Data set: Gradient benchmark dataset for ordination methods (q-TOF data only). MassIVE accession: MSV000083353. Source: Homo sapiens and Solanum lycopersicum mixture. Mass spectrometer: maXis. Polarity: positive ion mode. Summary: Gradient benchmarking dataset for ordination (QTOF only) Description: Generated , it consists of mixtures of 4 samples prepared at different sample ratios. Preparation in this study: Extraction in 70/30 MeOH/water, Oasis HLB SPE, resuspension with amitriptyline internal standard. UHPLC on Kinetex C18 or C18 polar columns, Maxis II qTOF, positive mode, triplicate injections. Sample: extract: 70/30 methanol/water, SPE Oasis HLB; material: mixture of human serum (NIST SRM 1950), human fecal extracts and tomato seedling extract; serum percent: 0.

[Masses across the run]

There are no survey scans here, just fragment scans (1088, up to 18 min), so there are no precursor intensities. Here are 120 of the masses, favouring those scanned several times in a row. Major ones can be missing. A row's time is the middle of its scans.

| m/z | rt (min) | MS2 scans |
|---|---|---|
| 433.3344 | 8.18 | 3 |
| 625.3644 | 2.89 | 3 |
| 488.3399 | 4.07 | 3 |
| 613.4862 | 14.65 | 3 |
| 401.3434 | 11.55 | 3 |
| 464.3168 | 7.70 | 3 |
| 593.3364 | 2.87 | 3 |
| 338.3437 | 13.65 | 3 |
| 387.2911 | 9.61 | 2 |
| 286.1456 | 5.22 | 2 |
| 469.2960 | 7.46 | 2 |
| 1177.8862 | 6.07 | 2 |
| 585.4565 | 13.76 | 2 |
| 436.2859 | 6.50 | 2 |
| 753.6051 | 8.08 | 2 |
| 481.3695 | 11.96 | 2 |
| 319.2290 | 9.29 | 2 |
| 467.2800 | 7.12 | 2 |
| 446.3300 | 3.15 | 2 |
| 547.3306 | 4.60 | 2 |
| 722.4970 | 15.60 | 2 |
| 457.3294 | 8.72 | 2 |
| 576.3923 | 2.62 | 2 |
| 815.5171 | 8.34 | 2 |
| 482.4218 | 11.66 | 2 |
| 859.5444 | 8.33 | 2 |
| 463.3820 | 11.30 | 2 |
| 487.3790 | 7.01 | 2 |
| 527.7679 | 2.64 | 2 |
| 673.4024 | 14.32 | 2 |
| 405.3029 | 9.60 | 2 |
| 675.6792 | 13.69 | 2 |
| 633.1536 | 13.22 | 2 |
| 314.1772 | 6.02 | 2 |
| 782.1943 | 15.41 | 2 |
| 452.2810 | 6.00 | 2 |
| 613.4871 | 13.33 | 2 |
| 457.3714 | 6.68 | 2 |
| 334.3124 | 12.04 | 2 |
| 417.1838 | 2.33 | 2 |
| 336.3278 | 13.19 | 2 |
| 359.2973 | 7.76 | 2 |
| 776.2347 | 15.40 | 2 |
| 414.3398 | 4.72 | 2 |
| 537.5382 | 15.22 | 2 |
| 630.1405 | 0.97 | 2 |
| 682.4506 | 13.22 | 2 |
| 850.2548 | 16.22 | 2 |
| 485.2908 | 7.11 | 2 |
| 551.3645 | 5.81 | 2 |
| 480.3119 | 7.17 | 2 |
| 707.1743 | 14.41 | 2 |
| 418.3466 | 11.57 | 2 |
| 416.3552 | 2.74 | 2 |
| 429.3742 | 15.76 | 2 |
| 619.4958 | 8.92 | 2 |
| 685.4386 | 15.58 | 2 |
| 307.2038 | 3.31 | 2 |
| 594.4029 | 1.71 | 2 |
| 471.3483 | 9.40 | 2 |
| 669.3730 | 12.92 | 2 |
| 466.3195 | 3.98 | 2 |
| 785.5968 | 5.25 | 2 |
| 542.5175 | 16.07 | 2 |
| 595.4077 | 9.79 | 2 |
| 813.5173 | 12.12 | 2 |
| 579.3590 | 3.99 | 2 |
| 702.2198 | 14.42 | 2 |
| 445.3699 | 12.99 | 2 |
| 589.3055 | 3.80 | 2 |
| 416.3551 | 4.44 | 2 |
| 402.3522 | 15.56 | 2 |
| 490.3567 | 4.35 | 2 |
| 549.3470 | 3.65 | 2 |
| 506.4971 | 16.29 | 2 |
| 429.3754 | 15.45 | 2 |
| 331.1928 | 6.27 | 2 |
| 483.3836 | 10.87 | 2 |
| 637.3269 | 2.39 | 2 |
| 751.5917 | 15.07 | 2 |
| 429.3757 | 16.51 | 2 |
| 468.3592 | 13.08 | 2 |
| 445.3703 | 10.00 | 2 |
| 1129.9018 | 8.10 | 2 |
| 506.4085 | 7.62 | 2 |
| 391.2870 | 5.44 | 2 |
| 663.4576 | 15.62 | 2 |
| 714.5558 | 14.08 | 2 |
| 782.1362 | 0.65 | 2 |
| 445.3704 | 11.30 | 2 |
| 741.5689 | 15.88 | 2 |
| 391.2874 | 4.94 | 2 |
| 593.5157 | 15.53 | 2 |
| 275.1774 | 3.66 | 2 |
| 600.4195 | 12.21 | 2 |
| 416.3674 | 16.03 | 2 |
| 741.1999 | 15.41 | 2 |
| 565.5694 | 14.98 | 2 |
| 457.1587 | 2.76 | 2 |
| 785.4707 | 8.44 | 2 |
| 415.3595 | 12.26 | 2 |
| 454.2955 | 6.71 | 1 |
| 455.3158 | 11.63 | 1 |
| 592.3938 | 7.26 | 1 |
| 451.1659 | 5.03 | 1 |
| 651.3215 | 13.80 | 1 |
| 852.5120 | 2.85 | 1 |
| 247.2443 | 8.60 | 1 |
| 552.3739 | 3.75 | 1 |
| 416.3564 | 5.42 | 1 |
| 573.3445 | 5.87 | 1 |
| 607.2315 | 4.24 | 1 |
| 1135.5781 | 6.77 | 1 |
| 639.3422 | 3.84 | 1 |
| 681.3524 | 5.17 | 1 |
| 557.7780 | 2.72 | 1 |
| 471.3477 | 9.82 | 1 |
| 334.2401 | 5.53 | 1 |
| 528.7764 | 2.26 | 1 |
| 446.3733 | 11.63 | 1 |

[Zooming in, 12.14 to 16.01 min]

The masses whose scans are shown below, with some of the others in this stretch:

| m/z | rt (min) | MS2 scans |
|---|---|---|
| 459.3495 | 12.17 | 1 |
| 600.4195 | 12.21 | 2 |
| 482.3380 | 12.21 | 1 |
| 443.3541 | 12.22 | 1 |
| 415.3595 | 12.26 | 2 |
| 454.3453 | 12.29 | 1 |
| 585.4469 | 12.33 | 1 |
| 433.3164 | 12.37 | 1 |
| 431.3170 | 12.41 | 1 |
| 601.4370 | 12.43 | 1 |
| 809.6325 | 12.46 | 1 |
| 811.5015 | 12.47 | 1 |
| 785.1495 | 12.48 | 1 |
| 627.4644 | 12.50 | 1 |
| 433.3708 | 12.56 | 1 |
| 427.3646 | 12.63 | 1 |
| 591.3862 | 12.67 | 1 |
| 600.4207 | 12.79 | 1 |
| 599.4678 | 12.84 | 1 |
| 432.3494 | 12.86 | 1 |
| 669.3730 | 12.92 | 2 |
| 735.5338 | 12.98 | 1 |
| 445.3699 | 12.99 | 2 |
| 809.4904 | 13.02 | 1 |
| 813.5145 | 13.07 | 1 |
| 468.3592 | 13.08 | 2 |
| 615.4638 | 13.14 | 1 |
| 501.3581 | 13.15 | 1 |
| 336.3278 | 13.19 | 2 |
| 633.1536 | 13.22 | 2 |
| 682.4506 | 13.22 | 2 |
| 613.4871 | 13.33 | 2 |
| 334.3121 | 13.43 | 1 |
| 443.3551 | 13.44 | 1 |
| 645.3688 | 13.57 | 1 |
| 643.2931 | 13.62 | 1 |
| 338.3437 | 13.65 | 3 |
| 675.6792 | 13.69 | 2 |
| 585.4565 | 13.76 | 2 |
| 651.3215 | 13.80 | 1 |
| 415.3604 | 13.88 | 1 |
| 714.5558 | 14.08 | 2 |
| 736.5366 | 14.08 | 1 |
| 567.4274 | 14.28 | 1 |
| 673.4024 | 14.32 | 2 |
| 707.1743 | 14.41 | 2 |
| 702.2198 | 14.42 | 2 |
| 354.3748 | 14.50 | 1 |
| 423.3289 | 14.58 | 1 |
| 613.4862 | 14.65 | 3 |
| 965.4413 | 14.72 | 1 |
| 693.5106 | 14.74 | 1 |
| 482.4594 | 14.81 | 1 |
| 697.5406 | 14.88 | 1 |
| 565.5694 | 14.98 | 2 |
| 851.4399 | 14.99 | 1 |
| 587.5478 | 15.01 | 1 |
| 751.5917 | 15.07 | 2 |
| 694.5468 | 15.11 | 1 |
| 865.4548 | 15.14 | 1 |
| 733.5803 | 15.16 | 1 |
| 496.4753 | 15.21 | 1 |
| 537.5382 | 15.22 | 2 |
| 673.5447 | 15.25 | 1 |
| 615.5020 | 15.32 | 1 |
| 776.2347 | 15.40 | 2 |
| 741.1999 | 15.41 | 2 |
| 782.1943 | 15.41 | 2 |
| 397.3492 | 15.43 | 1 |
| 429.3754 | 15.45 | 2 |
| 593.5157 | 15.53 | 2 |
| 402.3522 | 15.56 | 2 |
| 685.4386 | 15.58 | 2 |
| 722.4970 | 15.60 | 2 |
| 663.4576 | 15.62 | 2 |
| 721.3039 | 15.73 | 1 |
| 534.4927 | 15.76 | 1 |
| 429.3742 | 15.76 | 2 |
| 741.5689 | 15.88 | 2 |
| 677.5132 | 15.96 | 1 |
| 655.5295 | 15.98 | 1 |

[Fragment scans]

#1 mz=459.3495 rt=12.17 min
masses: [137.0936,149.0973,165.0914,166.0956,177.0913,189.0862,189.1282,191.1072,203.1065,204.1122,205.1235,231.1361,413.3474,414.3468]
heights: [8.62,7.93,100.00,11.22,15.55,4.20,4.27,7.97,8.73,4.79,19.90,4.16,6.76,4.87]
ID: Likely formula C29H46O4 ([M+H]+, ion C29H47O4+). A better scan would help confirm this. Estimated probability 0.72.
Annotated peaks: 205.1235 C13H17O2+; 203.1065 C13H15O2+; 191.1072 C12H15O2+; 189.1282 C13H17O+; 177.0913 C11H13O2+; 165.0914 C10H13O2+

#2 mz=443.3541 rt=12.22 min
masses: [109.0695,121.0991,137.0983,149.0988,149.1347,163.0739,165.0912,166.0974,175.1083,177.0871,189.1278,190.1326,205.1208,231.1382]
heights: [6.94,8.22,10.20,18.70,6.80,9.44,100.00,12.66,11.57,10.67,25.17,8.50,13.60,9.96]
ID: Best ion formula, uncertain: C29H47O3+. Estimated probability 0.89. Class: Prenol lipids.
Possible structures (probability): 13'-carboxy-alpha-tocopherol, Cc1c(C)c2c(c(C)c1O)CCC(C)(CCCC(C)CCCC(C)CCCC(C)C(=O)O)O2 as [M+H-H2O]+ (14%); CC(C)=CCCC(C)=CCCC(C)=CCCC(C)(O)CCc1c(C)c(O)c(C)c(C)c1O as [M+H]+ (3%); none of these (83%)
Annotated peaks: 231.1382 C15H19O2+; 189.1278 C13H17O+; 165.0912 C10H13O2+

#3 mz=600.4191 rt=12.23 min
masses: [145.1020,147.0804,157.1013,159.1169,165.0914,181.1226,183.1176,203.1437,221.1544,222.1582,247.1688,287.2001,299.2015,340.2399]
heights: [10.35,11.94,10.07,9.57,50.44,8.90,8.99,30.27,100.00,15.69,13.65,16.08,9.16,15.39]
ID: Low-mass fragments fit 159.1169 C12H15+, 157.1013 C12H13+, 145.1020 C11H13+.

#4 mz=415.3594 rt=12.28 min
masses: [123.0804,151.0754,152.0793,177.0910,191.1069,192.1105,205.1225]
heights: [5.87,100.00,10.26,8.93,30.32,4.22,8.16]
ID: Likely formula C28H46O2 ([M+H]+, ion C28H47O2+). Estimated probability 0.70.
Possible structures for C28H46O2 [M+H]+ (probability): CC(C)=CCCC(C)CCCC(C)CCCC1(C)CCc2cc(O)c(C)c(C)c2O1 (25%); CC(C)=CCCC(C)CCCC(C)CCCC1(C)CCc2c(C)c(O)cc(C)c2O1 (13%); none of these (62%)
Annotated peaks: 205.1225 C13H17O2+; 191.1069 C12H15O2+; 177.0910 C11H13O2+; 151.0754 C9H11O2+; 123.0804 C8H11O+

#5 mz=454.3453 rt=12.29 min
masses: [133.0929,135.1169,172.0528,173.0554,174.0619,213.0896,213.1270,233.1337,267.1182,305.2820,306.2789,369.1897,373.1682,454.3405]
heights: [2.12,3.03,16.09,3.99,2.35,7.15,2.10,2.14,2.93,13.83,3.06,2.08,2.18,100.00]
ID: Low-mass fragments fit 135.1169 C10H15+.

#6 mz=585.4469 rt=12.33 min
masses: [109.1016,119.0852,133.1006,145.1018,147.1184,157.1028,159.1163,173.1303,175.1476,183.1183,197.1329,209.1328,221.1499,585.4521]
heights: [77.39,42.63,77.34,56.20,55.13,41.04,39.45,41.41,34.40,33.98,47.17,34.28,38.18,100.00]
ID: Low-mass fragments fit 159.1163 C12H15+, 145.1018 C11H13+, 133.1006 C10H13+, 119.0852 C9H11+, 109.1016 C8H13+.

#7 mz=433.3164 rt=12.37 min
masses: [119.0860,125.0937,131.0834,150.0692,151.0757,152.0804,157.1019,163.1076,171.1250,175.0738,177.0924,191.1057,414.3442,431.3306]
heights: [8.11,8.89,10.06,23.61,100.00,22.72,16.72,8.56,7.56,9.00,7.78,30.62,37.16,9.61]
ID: Low-mass fragments fit 163.1076 C6H15N2O3+, 157.1019 C12H13+, 119.0860 C9H11+.

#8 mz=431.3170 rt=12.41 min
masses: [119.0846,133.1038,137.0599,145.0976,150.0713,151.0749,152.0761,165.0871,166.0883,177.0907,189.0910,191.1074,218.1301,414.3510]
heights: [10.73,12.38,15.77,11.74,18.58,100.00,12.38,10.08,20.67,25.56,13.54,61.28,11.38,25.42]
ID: Best ion formula, uncertain: C27H43O4+. The call may need more than this one scan. Estimated probability 0.64.
Possible structures for C27H42O4 [M+H]+ (probability): 3beta-hydroxycholest-5-en-7-one-26-oate, CC(CCCC(C)C1CCC2C3C(=O)C=C4CC(O)CCC4(C)C3CCC12C)C(=O)O (14%); none of these (86%)
Annotated peaks: 218.1301 C14H18O2+•; 191.1074 C12H15O2+; 189.0910 C12H13O2+; 177.0907 C11H13O2+; 151.0749 C9H11O2+; 137.0599 C8H9O2+; 119.0846 C9H11+

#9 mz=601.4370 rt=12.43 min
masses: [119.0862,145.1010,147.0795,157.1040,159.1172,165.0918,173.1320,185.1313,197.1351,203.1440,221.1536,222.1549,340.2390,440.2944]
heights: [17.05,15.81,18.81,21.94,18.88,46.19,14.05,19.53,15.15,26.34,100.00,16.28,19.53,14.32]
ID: Low-mass fragments fit 173.1320 C13H17+, 165.0918 C10H13O2+, 159.1172 C12H15+, 145.1010 C11H13+, 119.0862 C9H11+.

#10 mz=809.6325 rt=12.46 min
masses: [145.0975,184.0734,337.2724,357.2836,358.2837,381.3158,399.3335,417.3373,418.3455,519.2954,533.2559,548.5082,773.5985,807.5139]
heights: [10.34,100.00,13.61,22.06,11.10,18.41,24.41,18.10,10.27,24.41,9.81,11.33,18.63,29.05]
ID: Low-mass fragments fit 145.0975 C6H13N2O2+.

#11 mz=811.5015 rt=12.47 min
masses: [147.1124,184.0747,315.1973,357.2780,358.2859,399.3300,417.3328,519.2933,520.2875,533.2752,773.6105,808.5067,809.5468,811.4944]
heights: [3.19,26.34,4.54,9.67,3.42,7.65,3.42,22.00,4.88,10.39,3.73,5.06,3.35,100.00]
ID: Low-mass fragments fit 147.1124 C6H15N2O2+.

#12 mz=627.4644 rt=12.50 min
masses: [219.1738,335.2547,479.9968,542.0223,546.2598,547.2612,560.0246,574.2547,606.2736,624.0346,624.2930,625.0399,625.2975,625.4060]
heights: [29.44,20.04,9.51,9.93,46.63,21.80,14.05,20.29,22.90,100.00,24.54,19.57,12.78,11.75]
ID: Unknown.

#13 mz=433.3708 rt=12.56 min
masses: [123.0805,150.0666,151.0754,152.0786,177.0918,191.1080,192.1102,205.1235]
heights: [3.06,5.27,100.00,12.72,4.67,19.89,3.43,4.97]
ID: Candidate ion formulas, none certain: C28H49O3+, score 0.81. Top candidate: [M+H]+ of C28H48O3. Assuming C28H49O3+: fragments: 205.1235 C13H17O2+, 177.0918 C11H13O2+, 151.0754 C9H11O2+.

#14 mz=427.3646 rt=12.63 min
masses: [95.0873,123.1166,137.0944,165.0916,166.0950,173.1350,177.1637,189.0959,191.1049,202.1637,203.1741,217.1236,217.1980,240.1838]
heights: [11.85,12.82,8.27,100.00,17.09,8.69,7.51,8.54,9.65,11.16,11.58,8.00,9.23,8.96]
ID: Low-mass fragments fit 165.0916 C10H13O2+, 123.1166 C9H15+.

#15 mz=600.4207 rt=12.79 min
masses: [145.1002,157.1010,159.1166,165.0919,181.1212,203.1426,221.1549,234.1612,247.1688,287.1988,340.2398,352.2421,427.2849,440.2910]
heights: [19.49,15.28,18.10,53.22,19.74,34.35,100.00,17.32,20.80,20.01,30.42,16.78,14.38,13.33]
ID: Low-mass fragments fit 165.0919 C10H13O2+, 159.1166 C12H15+, 157.1010 C12H13+.

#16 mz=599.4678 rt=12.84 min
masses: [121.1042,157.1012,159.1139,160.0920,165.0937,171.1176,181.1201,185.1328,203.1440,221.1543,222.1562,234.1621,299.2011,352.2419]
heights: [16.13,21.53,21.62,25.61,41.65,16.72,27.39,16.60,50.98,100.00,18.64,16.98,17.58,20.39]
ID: Best ion formula, uncertain: C38H63O5+. A better scan would help confirm this.

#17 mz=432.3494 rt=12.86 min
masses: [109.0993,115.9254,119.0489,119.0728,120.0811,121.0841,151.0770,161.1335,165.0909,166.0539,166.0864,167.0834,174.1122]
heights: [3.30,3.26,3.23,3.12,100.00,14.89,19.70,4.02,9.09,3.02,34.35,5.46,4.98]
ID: [M+H]+ of C27H45NO3; a weak lead is N-Stearoyl phenylalanine, CCCCCCCCCCCCCCCCCC(=O)NC(Cc1ccccc1)C(=O)O or something close to it. Estimated probability 0.61.
Annotated peaks: 174.1122 C8H16NO3+; 166.0864 C9H12NO2+; 165.0909 C10H13O2+; 161.1335 C12H17+; 120.0811 C8H10N+

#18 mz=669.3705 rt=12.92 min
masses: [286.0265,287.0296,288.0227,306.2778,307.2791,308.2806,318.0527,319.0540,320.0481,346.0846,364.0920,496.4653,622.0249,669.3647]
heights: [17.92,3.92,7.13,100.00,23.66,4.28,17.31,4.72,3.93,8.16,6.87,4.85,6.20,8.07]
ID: Best ion formula, uncertain: C38H54ClN2O6+. Estimated probability 0.65.
Possible structures for C38H53ClN2O6 [M+H]+ (probability): CCCCCC=CCC=CCCCCCCCC(=O)NCCOCc1nc(C)c(C(=O)OC)c(-c2ccccc2Cl)c1C(=O)OCC (in silico) (18%); none of these (82%)
Annotated peaks: 669.3647 C38H54ClN2O6+ (precursor); 346.0846 C18H17ClNO4+; 318.0527 C16H13ClNO4+; 306.2778 C20H36NO+; 286.0265 C15H9ClNO3+

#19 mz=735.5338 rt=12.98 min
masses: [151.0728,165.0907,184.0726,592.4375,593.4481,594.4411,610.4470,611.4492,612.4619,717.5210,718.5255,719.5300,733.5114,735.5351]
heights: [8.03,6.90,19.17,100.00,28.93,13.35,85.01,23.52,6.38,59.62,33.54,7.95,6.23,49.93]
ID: Precursor loses H2O to 717.5210.

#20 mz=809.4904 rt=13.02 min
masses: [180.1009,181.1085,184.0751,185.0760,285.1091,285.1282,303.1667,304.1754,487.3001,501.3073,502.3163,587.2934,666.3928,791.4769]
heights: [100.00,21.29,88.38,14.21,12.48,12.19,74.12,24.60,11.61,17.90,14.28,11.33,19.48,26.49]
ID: Precursor loses H2O to 791.4769.

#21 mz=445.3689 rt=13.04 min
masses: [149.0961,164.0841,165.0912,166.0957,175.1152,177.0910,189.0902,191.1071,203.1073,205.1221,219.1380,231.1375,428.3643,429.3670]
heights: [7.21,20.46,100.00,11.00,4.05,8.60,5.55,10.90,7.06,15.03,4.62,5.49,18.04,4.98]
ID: Likely formula C29H48O3 ([M+H]+, ion C29H49O3+). Estimated probability 0.85.
Possible structures for C29H48O3 [M+H]+ (probability): Cc1c(C)c2c(c(C)c1O)CC(=O)C(C)(CCCC(C)CCCC(C)CCCC(C)C)O2 (17%); Cc1c(C)c2c(c(C)c1O)CCC(C)(CCCC(C)CCCC(C)CCCC1(C)CO1)O2 (in silico) (6%); none of these (77%)
Annotated peaks: 428.3643 C29H48O2+•; 231.1375 C15H19O2+; 219.1380 C14H19O2+; 205.1221 C13H17O2+; 203.1073 C13H15O2+; 191.1071 C12H15O2+; 189.0902 C12H13O2+; 177.0910 C11H13O2+; 165.0912 C10H13O2+; 164.0841 C10H12O2+•; 149.0961 C10H13O+

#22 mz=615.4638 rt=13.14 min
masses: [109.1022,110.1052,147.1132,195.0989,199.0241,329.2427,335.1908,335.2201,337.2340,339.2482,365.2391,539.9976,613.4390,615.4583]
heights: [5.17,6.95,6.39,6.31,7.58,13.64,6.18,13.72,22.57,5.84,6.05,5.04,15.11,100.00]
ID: Best ion formula, uncertain: C36H64NaO6+.

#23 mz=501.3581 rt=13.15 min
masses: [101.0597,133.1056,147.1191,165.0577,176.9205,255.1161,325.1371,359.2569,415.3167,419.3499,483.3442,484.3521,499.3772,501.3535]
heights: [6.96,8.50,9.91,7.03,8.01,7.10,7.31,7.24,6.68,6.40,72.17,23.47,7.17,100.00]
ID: Best ion formula, uncertain: C29H50NaO5+. Estimated probability 0.55. Class: Steroids and steroid derivatives.
Annotated peaks: 501.3535 C29H50NaO5+ (precursor); 484.3521 C29H49NaO4+•; 483.3442 C29H48NaO4+; 419.3499 C25H48NaO3+; 415.3167 C25H44NaO3+; 101.0597 C5H9O2+

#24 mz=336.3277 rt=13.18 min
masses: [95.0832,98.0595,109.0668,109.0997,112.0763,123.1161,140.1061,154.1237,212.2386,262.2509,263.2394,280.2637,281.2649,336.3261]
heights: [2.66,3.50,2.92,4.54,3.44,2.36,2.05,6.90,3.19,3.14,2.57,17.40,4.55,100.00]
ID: A weak lead: FA 18:2 amide of isobutylamine, C22H41NO, [M+H]+. Estimated probability 0.63.
Annotated peaks: 336.3261 C22H42NO+ (precursor); 280.2637 C18H34NO+; 154.1237 C9H16NO+; 140.1061 C8H14NO+; 123.1161 C9H15+; 112.0763 C6H10NO+; 98.0595 C5H8NO+

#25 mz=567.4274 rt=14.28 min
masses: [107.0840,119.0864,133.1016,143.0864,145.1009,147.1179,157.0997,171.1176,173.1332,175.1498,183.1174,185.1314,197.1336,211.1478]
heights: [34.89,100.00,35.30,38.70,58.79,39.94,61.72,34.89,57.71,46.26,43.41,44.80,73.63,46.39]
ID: Likely formula C40H54O2 ([M+H]+, ion C40H55O2+). Estimated probability 0.83. Class: Prenol lipids.
Annotated peaks: 211.1478 C16H19+; 197.1336 C15H17+; 183.1174 C14H15+; 173.1332 C13H17+; 171.1176 C13H15+; 147.1179 C11H15+; 145.1009 C11H13+; 143.0864 C11H11+; 133.1016 C10H13+; 119.0864 C9H11+

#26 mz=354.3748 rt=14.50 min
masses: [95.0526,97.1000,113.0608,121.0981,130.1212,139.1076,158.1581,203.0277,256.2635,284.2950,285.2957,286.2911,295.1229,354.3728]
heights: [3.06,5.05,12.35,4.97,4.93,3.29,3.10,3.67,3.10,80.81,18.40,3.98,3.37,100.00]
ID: Likely formula C23H47NO ([M+H]+, ion C23H48NO+). Estimated probability 0.90.
Annotated peaks: 354.3728 C23H48NO+ (precursor); 284.2950 C18H38NO+

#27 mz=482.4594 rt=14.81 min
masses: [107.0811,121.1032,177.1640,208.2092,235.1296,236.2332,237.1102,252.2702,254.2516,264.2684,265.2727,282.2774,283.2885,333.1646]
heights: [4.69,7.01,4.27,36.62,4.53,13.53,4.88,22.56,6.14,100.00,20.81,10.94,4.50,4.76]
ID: Fragments are those of a ceramide. Mass fits Cer 18:1;O2/12:0, C30H59NO3, as [M+H]+.
Annotated peaks: 264.2684 C18H34N+; 177.1640 C13H21+

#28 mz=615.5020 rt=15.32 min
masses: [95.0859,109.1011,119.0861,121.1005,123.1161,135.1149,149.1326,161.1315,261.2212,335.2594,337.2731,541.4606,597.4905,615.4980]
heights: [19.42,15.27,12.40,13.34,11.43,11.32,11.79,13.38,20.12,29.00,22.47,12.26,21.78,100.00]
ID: Composition C39H67O5+; not identified further. Estimated probability 1.00. Class: Glycerolipids.
Annotated peaks: 615.4980 C39H67O5+ (precursor); 597.4905 C39H65O4+; 541.4606 C36H61O3+; 337.2731 C21H37O3+; 335.2594 C21H35O3+; 261.2212 C18H29O+; 149.1326 C11H17+; 123.1161 C9H15+; 121.1005 C9H13+; 119.0861 C9H11+; 109.1011 C8H13+; 95.0859 C7H11+

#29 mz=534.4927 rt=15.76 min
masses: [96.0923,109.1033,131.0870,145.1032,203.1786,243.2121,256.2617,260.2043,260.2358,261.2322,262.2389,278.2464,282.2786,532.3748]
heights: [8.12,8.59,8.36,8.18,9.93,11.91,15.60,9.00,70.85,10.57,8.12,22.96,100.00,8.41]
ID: Probably Cer 34:3;O2, C34H63NO3, as [M+H]+. Estimated probability 0.74.
Annotated peaks: 282.2786 C18H36NO+; 243.2121 C18H27+; 203.1786 C15H23+

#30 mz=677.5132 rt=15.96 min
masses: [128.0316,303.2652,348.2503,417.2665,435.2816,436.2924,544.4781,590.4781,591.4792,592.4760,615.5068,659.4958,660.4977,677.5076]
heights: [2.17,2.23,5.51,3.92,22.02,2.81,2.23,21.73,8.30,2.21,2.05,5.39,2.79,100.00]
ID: Likely formula C37H70N2O7 ([M+Na]+, ion C37H70N2NaO7+). Estimated probability 0.95. Class: Carboxylic acids and derivatives.
Possible structures for C37H70N2O7 [M+Na]+ (probability): CC(C)CCCCCCCCCCCC(=O)OC(CCCCCCCCCCCC(C)C)CC(=O)NCC(=O)NC(CO)C(=O)O (48%); NAGlySer 15:0/17:0, CCCCCCCCCCCCCCC(=O)OC(CCCCCCCC)CCCCCCCC(=O)NCC(=O)NC(CO)C(=O)O (7%); CCCC(C)CCCCCCCCCC(CC(=O)NCC(=O)NC(CO)C(=O)O)OC(=O)CCCCCCCCCCCC(C)C (5%); none of these (40%)
Annotated peaks: 677.5076 C37H70N2NaO7+ (precursor); 659.4958 C37H68N2NaO6+; 615.5068 C36H68N2NaO4+; 435.2816 C22H40N2NaO5+; 348.2503 C19H35NNaO3+; 128.0316 C3H7NNaO3+

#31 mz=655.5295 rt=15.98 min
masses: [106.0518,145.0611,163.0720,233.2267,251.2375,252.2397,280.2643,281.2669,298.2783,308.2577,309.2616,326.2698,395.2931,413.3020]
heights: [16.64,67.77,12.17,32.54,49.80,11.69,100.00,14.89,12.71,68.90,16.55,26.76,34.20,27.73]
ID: Appears at about the same time as scan 30, and together they fit one molecule, C37H70N2O7, as [M+Na]+ there and [M+H]+ here. [M+H]+ of C37H70N2O7; a weak lead is CC(C)CCCCCCCCCCCC(=O)OC(CCCCCCCCCCCC(C)C)CC(=O)NCC(=O)NC(CO)C(=O)O or something close to it. Estimated probability 0.52.
Possible structures for C37H70N2O7 [M+H]+ (probability): CC(C)CCCCCCCCCCCC(=O)OC(CCCCCCCCCCCC(C)C)CC(=O)NCC(=O)NC(CO)C(=O)O (38%); NAGlySer 15:0/17:0, CCCCCCCCCCCCCCC(=O)OC(CCCCCCCC)CCCCCCCC(=O)NCC(=O)NC(CO)C(=O)O (5%); none of these (57%)
Annotated peaks: 413.3020 C22H41N2O5+; 326.2698 C19H36NO3+; 308.2577 C19H34NO2+; 280.2643 C18H34NO+; 251.2375 C17H31O+; 233.2267 C17H29+; 163.0720 C5H11N2O4+; 145.0611 C5H9N2O3+; 106.0518 C6H6N2+•

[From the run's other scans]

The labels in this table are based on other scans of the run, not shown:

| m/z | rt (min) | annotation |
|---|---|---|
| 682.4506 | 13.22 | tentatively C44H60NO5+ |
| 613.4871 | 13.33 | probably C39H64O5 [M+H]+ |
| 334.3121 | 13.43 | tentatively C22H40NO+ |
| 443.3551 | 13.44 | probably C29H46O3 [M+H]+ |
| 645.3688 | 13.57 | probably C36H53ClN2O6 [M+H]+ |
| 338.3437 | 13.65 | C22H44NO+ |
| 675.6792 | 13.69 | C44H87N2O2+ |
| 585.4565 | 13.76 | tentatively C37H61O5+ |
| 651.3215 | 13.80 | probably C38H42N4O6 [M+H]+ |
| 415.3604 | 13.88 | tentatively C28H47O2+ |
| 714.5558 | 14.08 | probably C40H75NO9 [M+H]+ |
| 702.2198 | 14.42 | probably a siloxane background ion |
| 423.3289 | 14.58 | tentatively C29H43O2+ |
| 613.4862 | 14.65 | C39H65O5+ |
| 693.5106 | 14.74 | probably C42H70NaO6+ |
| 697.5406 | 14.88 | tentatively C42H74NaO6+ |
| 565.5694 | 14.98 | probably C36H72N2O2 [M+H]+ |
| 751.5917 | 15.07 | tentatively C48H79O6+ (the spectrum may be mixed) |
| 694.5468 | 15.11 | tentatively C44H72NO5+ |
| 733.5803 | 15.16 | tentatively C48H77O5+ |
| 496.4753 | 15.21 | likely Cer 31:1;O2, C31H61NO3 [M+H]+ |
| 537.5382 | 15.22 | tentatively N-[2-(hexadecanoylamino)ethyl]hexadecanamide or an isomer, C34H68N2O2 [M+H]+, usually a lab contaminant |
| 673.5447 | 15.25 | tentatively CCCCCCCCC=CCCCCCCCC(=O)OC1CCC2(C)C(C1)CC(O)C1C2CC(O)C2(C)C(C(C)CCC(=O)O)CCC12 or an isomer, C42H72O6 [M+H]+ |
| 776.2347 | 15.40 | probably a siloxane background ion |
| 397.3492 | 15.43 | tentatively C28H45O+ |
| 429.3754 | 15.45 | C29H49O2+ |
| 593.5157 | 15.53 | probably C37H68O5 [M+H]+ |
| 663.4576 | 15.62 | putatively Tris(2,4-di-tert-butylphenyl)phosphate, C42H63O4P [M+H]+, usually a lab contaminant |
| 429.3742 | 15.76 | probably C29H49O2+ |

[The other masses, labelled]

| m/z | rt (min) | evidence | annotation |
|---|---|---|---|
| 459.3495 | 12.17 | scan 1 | probably C29H46O4 [M+H]+ |
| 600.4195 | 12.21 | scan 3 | unknown |
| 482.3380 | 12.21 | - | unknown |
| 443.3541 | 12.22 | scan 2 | tentatively C29H47O3+ |
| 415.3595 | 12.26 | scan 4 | probably C28H46O2 [M+H]+ |
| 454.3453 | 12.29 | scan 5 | unknown |
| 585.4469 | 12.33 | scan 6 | unknown |
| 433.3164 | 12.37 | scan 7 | unknown |
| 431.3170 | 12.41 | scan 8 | tentatively C27H43O4+ |
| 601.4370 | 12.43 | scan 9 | unknown |
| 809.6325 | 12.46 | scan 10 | unknown |
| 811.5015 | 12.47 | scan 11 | unknown |
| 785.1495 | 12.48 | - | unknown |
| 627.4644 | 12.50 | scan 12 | unknown |
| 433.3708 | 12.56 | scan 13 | unknown |
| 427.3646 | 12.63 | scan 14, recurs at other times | unknown (perhaps background, or a peak's tail) |
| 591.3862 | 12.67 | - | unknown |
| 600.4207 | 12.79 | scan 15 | unknown |
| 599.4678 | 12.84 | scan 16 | tentatively C38H63O5+ |
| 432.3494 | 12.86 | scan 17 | tentatively N-Stearoyl phenylalanine or an isomer, C27H45NO3 [M+H]+ |
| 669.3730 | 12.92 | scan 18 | tentatively C38H54ClN2O6+ |
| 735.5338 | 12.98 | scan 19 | unknown |
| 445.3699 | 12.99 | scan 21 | probably C29H48O3 [M+H]+ |
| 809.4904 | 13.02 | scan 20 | unknown |
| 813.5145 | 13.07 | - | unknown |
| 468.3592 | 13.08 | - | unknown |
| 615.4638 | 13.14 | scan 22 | tentatively C36H64NaO6+ |
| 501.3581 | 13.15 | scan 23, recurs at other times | tentatively C29H50NaO5+ (perhaps background, or a peak's tail) |
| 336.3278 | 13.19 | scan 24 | tentatively FA 18:2 amide of isobutylamine, C22H41NO [M+H]+ |
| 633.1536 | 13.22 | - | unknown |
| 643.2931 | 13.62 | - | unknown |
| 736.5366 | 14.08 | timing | probably [M+Na]+ of the molecule that gives 714.5558 (C40H75NO9) |
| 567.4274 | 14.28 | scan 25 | probably C40H54O2 [M+H]+ |
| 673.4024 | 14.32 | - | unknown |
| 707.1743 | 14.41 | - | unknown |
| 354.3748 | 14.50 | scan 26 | probably C23H47NO [M+H]+ |
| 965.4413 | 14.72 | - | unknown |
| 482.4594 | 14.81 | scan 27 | Cer 18:1;O2/12:0, C30H59NO3 [M+H]+ |
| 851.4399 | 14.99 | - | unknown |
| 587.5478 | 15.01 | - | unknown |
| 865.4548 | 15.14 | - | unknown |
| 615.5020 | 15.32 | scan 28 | C39H67O5+ |
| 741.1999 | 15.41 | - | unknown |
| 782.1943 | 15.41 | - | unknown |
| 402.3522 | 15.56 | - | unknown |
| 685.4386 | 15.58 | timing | probably [M+Na]+ of the molecule that gives 663.4576 (putatively Tris(2,4-di-tert-butylphenyl)phosphate), usually a lab contaminant |
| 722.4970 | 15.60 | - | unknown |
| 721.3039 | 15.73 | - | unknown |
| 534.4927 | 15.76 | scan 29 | likely Cer 34:3;O2, C34H63NO3 [M+H]+ |
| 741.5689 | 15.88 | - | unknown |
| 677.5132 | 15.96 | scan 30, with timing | probably [M+Na]+ of the molecule that gives 655.5295 (C37H70N2O7) |
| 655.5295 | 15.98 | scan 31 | tentatively CC(C)CCCCCCCCCCCC(=O)OC(CCCCCCCCCCCC(C)C)CC(=O)NCC(=O)NC(CO)C(=O)O or an isomer, C37H70N2O7 [M+H]+ |

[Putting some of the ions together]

- At 14.08 min, 2 masses probably come from one molecule, C40H75NO9: 714.5558 [M+H]+ and 736.5366 [M+Na]+.
- At 15.62 min, 2 masses probably come from one molecule, putatively Tris(2,4-di-tert-butylphenyl)phosphate (C42H63O4P), usually a lab contaminant: 663.4576 [M+H]+ and 685.4386 [M+Na]+.
- At 15.98 min, 2 masses probably come from one molecule, tentatively CC(C)CCCCCCCCCCCC(=O)OC(CCCCCCCCCCCC(C)C)CC(=O)NCC(=O)NC(CO)C(=O)O or an isomer (C37H70N2O7): 655.5295 [M+H]+ and 677.5132 [M+Na]+.